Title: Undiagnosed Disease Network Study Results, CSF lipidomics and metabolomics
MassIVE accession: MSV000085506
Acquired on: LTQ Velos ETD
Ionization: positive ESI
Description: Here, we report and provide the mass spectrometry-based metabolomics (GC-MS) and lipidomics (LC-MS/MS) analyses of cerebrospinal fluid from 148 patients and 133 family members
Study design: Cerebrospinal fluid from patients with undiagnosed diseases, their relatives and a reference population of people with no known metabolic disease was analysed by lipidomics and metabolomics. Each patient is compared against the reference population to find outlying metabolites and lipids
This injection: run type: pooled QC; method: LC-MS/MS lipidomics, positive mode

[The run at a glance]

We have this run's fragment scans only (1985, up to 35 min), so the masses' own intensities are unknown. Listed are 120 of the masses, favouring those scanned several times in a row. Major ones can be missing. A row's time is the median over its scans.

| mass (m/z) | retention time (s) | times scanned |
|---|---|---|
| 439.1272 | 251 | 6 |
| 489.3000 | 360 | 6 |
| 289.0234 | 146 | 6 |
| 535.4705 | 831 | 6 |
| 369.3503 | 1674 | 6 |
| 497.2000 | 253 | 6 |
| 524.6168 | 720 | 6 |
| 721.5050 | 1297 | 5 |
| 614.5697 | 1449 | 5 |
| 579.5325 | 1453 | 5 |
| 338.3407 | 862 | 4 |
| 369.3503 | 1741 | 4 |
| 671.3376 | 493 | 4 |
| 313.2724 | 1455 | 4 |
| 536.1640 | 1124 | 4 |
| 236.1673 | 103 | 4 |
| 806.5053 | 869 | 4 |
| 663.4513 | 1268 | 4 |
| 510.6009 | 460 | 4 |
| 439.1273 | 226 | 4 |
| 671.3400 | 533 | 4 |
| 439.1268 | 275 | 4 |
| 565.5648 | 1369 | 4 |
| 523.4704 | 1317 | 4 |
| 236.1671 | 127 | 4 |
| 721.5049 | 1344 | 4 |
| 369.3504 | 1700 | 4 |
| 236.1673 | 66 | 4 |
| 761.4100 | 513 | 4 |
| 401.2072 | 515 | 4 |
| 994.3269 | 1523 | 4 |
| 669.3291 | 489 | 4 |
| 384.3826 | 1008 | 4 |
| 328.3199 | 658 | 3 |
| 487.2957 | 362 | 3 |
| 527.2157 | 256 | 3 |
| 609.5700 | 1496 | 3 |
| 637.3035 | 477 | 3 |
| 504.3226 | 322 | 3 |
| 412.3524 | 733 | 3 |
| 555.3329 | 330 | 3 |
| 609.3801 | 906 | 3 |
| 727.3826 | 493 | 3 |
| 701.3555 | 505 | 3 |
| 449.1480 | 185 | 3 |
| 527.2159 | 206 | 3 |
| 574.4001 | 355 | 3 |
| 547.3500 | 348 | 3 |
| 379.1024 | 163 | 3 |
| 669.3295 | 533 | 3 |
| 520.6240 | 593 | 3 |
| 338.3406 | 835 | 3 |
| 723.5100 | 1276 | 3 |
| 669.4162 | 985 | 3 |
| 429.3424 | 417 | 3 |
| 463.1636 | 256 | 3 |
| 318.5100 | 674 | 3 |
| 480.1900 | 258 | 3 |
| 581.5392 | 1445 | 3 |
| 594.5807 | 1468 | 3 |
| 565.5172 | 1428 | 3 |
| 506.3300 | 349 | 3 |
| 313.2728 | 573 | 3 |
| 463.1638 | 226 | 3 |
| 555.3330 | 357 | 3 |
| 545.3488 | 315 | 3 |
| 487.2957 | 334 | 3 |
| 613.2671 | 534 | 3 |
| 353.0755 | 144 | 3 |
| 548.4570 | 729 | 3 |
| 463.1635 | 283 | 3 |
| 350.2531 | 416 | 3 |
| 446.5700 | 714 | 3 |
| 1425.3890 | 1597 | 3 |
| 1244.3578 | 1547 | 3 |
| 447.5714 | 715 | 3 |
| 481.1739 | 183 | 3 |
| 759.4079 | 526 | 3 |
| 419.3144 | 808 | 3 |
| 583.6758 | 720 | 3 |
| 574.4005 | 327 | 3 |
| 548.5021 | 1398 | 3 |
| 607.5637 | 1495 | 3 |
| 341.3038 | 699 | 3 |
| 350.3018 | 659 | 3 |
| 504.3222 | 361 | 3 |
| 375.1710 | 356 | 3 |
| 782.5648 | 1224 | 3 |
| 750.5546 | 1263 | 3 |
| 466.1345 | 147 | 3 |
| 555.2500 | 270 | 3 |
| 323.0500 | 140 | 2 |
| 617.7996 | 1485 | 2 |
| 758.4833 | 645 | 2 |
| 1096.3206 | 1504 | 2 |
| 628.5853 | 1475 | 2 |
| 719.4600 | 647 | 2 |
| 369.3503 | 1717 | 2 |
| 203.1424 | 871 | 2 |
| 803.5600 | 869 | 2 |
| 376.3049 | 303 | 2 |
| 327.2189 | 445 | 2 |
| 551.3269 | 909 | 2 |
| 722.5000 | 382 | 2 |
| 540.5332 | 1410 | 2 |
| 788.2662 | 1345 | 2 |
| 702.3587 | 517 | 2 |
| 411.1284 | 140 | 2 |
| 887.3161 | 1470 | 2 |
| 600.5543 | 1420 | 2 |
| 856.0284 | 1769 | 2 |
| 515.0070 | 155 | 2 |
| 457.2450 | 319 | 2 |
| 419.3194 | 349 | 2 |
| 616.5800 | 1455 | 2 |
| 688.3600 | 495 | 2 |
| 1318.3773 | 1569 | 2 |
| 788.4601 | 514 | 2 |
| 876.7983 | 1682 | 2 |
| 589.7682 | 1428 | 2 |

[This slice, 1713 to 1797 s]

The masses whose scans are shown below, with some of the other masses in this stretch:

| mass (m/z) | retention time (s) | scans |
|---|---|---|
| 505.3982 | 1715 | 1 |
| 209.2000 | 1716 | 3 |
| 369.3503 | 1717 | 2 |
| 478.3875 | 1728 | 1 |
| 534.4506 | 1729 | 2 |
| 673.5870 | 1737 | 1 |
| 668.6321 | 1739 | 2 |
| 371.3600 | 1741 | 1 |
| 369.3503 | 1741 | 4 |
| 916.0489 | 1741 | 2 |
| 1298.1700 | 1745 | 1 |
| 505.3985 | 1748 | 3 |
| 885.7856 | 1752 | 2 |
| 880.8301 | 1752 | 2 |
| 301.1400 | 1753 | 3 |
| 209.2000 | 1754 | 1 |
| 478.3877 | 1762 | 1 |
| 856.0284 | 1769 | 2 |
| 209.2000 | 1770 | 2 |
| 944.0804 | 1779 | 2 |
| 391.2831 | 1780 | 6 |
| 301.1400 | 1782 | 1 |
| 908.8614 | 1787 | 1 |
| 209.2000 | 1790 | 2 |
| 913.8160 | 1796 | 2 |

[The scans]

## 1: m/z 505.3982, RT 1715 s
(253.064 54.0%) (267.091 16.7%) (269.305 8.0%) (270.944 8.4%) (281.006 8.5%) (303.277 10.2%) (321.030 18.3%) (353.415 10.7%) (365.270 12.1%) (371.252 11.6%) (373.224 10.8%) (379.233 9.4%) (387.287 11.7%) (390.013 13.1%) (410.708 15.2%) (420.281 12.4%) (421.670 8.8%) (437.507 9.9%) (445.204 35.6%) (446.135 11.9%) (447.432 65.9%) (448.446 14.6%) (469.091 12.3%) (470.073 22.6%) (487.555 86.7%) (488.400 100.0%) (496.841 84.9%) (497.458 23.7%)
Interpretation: Tentative composition C30H53N2O4+. This scan alone may not settle the call.

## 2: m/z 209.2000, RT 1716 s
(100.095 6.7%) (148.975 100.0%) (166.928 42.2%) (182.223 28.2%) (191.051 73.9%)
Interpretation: Tentative composition C13H25N2+. This scan alone may not settle the call. Some main peaks are unassigned, so the spectrum may be mixed.

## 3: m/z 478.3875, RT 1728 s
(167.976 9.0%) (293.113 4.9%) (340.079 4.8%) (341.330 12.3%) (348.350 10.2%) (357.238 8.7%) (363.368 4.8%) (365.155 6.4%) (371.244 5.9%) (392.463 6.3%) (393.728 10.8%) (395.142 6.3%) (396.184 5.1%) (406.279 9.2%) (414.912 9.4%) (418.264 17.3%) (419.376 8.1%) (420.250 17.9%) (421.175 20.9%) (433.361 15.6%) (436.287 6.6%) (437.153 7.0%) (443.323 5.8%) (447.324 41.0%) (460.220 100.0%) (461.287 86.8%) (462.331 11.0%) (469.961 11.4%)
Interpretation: Tentative composition C29H52NO4+. This scan alone may not settle the call. Some main peaks are unassigned, so the spectrum may be mixed.

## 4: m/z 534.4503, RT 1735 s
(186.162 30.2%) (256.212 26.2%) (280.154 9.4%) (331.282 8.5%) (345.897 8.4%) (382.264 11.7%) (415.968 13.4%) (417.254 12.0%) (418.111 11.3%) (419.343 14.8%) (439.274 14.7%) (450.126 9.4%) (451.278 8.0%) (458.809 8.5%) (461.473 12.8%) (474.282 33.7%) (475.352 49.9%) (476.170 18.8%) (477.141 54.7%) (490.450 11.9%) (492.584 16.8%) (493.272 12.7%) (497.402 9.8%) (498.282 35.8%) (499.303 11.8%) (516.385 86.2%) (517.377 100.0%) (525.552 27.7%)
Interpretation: Tentative composition C33H60NO4+. This scan alone may not settle the call. Some main peaks are unassigned, so the spectrum may be mixed.

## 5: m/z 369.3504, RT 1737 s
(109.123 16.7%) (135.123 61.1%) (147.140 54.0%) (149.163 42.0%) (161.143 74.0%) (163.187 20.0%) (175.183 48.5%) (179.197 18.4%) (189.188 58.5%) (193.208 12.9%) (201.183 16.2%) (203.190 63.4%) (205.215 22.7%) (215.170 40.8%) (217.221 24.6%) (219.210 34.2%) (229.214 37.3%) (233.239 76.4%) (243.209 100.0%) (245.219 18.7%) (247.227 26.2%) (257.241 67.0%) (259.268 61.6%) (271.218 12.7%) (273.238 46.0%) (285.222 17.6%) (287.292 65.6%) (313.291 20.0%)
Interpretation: Tentative composition C27H45+. This scan alone may not settle the call. Some main peaks are unassigned, so the spectrum may be mixed.

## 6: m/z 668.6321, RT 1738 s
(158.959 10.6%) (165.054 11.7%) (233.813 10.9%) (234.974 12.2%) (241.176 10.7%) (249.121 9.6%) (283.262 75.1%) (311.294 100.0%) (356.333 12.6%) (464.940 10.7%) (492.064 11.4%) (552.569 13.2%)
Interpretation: Lipid CE 18:1 (C45H78O2, [M+NH4]+); chains and positions are not fixed. This scan alone may not settle the call. Confidence 0.92.

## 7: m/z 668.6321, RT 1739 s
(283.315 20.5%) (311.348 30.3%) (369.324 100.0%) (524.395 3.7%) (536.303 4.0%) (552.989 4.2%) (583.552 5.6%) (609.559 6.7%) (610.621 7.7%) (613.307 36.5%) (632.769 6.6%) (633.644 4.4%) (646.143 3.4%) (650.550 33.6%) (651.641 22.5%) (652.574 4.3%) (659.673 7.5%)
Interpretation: Composition C45H82NO2+; not identified further. This scan alone may not settle the call.

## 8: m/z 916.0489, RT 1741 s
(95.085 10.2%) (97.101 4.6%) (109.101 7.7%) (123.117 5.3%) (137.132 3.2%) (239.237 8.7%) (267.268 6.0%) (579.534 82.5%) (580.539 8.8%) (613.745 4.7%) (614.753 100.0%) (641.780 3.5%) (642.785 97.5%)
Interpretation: Low-mass fragments fit 123.117 C9H15+, 109.101 C8H13+, 95.085 C7H11+. No confident formula. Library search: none.

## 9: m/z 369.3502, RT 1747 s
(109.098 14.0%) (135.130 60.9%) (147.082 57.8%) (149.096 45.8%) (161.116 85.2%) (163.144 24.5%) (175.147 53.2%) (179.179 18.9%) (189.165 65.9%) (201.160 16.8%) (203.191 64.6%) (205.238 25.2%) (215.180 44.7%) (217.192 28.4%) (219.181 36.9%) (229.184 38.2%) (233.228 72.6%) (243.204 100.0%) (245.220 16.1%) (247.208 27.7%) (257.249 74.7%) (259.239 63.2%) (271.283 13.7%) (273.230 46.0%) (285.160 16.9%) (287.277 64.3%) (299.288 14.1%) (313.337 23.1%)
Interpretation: Tentative composition C27H45+. This scan alone may not settle the call. Some main peaks are unassigned, so the spectrum may be mixed.

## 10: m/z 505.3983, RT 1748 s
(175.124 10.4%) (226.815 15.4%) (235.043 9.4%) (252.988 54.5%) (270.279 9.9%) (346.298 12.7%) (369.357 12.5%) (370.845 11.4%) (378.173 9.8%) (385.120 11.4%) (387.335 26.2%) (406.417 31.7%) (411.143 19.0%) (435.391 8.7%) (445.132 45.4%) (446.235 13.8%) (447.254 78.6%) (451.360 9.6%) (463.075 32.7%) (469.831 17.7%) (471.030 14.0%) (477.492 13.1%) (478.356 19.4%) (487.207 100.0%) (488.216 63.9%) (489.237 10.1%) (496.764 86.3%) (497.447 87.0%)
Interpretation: Tentative composition C30H53N2O4+. This scan alone may not settle the call. Some main peaks are unassigned, so the spectrum may be mixed.

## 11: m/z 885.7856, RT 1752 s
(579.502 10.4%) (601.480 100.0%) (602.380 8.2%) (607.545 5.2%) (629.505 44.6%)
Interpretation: C55H106NaO6+; most likely C55H106O6 as [M+Na]+. No structure assigned. Confidence 0.92. Likely class: Glycerolipids. This scan alone may not settle the call.

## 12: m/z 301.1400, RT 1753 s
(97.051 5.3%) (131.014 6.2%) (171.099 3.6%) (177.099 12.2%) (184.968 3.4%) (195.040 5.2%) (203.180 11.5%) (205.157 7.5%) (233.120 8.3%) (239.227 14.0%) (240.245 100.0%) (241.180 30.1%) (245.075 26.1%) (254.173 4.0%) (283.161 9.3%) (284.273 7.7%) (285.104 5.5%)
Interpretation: Composition C16H22NaO4+; not identified further. Another ion of the same compound would help confirm this.

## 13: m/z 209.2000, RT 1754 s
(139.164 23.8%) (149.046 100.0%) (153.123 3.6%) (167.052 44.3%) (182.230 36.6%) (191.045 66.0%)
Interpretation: Likely siloxane background ion. Confidence 0.95.

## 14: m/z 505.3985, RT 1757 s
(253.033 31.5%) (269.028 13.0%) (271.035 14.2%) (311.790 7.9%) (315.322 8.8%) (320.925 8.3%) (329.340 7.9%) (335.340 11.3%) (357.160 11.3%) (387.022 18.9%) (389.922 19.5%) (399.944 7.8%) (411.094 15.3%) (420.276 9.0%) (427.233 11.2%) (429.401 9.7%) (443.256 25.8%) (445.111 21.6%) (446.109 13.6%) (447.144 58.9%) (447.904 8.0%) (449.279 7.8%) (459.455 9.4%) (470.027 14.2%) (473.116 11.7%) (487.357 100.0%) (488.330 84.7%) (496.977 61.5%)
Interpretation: Tentative composition C30H53N2O4+. This scan alone may not settle the call. Some main peaks are unassigned, so the spectrum may be mixed.

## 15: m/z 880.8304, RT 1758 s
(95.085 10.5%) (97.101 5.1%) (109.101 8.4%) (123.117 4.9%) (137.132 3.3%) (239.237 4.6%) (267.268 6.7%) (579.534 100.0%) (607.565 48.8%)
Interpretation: Appears at about the same time as scan 11, and the two masses fit one molecule, C55H106O6, as [M+Na]+ there and [M+NH4]+ here. [M+NH4]+ of TG 52:0, C55H106O6 (rule-based lipid annotation).

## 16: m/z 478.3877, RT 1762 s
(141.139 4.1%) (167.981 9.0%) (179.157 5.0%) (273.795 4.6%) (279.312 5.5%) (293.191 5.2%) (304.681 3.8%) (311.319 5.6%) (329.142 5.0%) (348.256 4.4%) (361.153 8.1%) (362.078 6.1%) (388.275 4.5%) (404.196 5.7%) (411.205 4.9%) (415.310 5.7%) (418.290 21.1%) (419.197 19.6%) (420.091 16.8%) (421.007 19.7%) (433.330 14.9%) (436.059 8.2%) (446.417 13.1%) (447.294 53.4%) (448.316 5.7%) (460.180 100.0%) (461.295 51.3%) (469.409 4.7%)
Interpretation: Neutral losses: C2H7N to 433.330. Tentative composition C29H52NO4+. This scan alone may not settle the call. Some main peaks are unassigned, so the spectrum may be mixed.

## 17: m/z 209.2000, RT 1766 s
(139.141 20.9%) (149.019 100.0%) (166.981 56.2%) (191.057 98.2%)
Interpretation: Tentative composition C13H25N2+. This scan alone may not settle the call. Some main peaks are unassigned, so the spectrum may be mixed.

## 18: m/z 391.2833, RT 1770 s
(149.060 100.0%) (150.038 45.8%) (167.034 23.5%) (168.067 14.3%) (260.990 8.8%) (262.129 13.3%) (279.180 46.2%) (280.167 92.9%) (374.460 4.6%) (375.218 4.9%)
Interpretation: Tentative composition C24H39O4+. Confidence 0.60.
Candidates for C24H38O4 [M+H]+, with the chance of each: Bis(2-ethylhexyl) terephthalate, CCCCC(CC)COC(=O)c1ccc(C(=O)OCC(CC)CCCC)cc1: 0.36 | bis(2-ethylhexyl) benzene-1,3-dicarboxylate, CCCCC(CC)COC(=O)c1cccc(C(=O)OCC(CC)CCCC)c1: 0.04 | something else: 0.60

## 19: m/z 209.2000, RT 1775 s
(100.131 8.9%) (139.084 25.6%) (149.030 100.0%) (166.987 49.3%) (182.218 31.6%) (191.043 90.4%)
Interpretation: Tentative composition C13H25N2+. This scan alone may not settle the call. Some main peaks are unassigned, so the spectrum may be mixed.

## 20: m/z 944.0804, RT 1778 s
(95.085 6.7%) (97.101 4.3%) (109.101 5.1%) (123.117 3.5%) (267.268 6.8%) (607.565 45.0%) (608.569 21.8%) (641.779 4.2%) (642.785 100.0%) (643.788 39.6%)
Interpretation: Low-mass fragments fit 109.101 C8H13+, 95.085 C7H11+. No confident formula. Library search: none.

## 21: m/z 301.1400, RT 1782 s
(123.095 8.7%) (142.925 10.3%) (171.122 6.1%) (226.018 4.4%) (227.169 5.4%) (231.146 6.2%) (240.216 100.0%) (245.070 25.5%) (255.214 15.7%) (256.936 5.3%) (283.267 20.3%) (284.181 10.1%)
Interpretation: Composition C16H22NaO4+; not identified further. Another ion of the same compound would help confirm this.

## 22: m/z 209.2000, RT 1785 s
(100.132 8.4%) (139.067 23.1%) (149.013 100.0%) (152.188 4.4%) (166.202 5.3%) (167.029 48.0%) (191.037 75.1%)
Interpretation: Tentative composition C13H25N2+. This scan alone may not settle the call. Some main peaks are unassigned, so the spectrum may be mixed.

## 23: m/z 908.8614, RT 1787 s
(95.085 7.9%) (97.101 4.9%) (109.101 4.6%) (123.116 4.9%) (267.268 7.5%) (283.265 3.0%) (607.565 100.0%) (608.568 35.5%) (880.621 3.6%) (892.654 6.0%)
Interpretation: Lipid: TG 54:0 (C57H110O6, [M+NH4]+).

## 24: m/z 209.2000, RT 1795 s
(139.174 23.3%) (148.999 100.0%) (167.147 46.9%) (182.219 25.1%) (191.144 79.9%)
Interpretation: Tentative composition C13H25N2+. This scan alone may not settle the call. Some main peaks are unassigned, so the spectrum may be mixed.

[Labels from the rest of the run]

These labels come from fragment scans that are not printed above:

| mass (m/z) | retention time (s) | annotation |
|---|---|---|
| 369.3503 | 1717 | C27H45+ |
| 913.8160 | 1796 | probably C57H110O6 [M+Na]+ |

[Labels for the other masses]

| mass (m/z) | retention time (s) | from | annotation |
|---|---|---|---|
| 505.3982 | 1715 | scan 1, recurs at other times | tentatively C30H53N2O4+ (perhaps background, or a peak's tail) |
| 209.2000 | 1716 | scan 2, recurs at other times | tentatively C13H25N2+ (the spectrum may be mixed) (perhaps background, or a peak's tail) |
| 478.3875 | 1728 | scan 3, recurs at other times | tentatively C29H52NO4+ (the spectrum may be mixed) (perhaps background, or a peak's tail) |
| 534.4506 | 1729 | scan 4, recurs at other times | tentatively C33H60NO4+ (the spectrum may be mixed) (perhaps background, or a peak's tail) |
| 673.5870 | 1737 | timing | probably [M+Na]+ of the molecule that gives 668.6321 (likely CE 18:1) |
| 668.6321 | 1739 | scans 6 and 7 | likely CE 18:1, C45H78O2 [M+NH4]+ |
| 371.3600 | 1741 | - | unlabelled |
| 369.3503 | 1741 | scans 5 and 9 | tentatively C27H45+ (the spectrum may be mixed) |
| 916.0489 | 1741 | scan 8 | unlabelled |
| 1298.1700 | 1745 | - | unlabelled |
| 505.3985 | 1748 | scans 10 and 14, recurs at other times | tentatively C30H53N2O4+ (the spectrum may be mixed) (perhaps background, or a peak's tail) |
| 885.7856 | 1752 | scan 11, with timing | probably [M+Na]+ of the molecule that gives 880.8301 (TG 52:0) |
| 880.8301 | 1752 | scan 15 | TG 52:0, C55H106O6 [M+NH4]+ |
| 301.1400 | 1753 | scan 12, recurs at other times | probably C16H22NaO4+ (perhaps background, or a peak's tail) |
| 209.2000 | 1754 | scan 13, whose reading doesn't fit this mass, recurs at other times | unlabelled (perhaps background, or a peak's tail) |
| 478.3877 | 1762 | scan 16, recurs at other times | tentatively C29H52NO4+ (the spectrum may be mixed) (perhaps background, or a peak's tail) |
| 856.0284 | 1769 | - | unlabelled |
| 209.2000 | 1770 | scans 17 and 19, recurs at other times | tentatively C13H25N2+ (the spectrum may be mixed) (perhaps background, or a peak's tail) |
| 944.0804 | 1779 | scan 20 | unlabelled |
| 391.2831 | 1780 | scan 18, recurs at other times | tentatively C24H39O4+ (perhaps background, or a peak's tail) |
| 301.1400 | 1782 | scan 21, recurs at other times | probably C16H22NaO4+ (perhaps background, or a peak's tail) |
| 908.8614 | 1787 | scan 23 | TG 54:0, C57H110O6 [M+NH4]+ |
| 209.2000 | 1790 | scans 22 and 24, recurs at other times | tentatively C13H25N2+ (the spectrum may be mixed) (perhaps background, or a peak's tail) |

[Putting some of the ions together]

- At 1739 s, 2 masses probably come from one molecule, likely CE 18:1 (C45H78O2): 668.6321 [M+NH4]+ and 673.5870 [M+Na]+.
- At 1752 s, 2 masses probably come from one molecule, TG 52:0 (C55H106O6): 880.8301 [M+NH4]+ and 885.7856 [M+Na]+.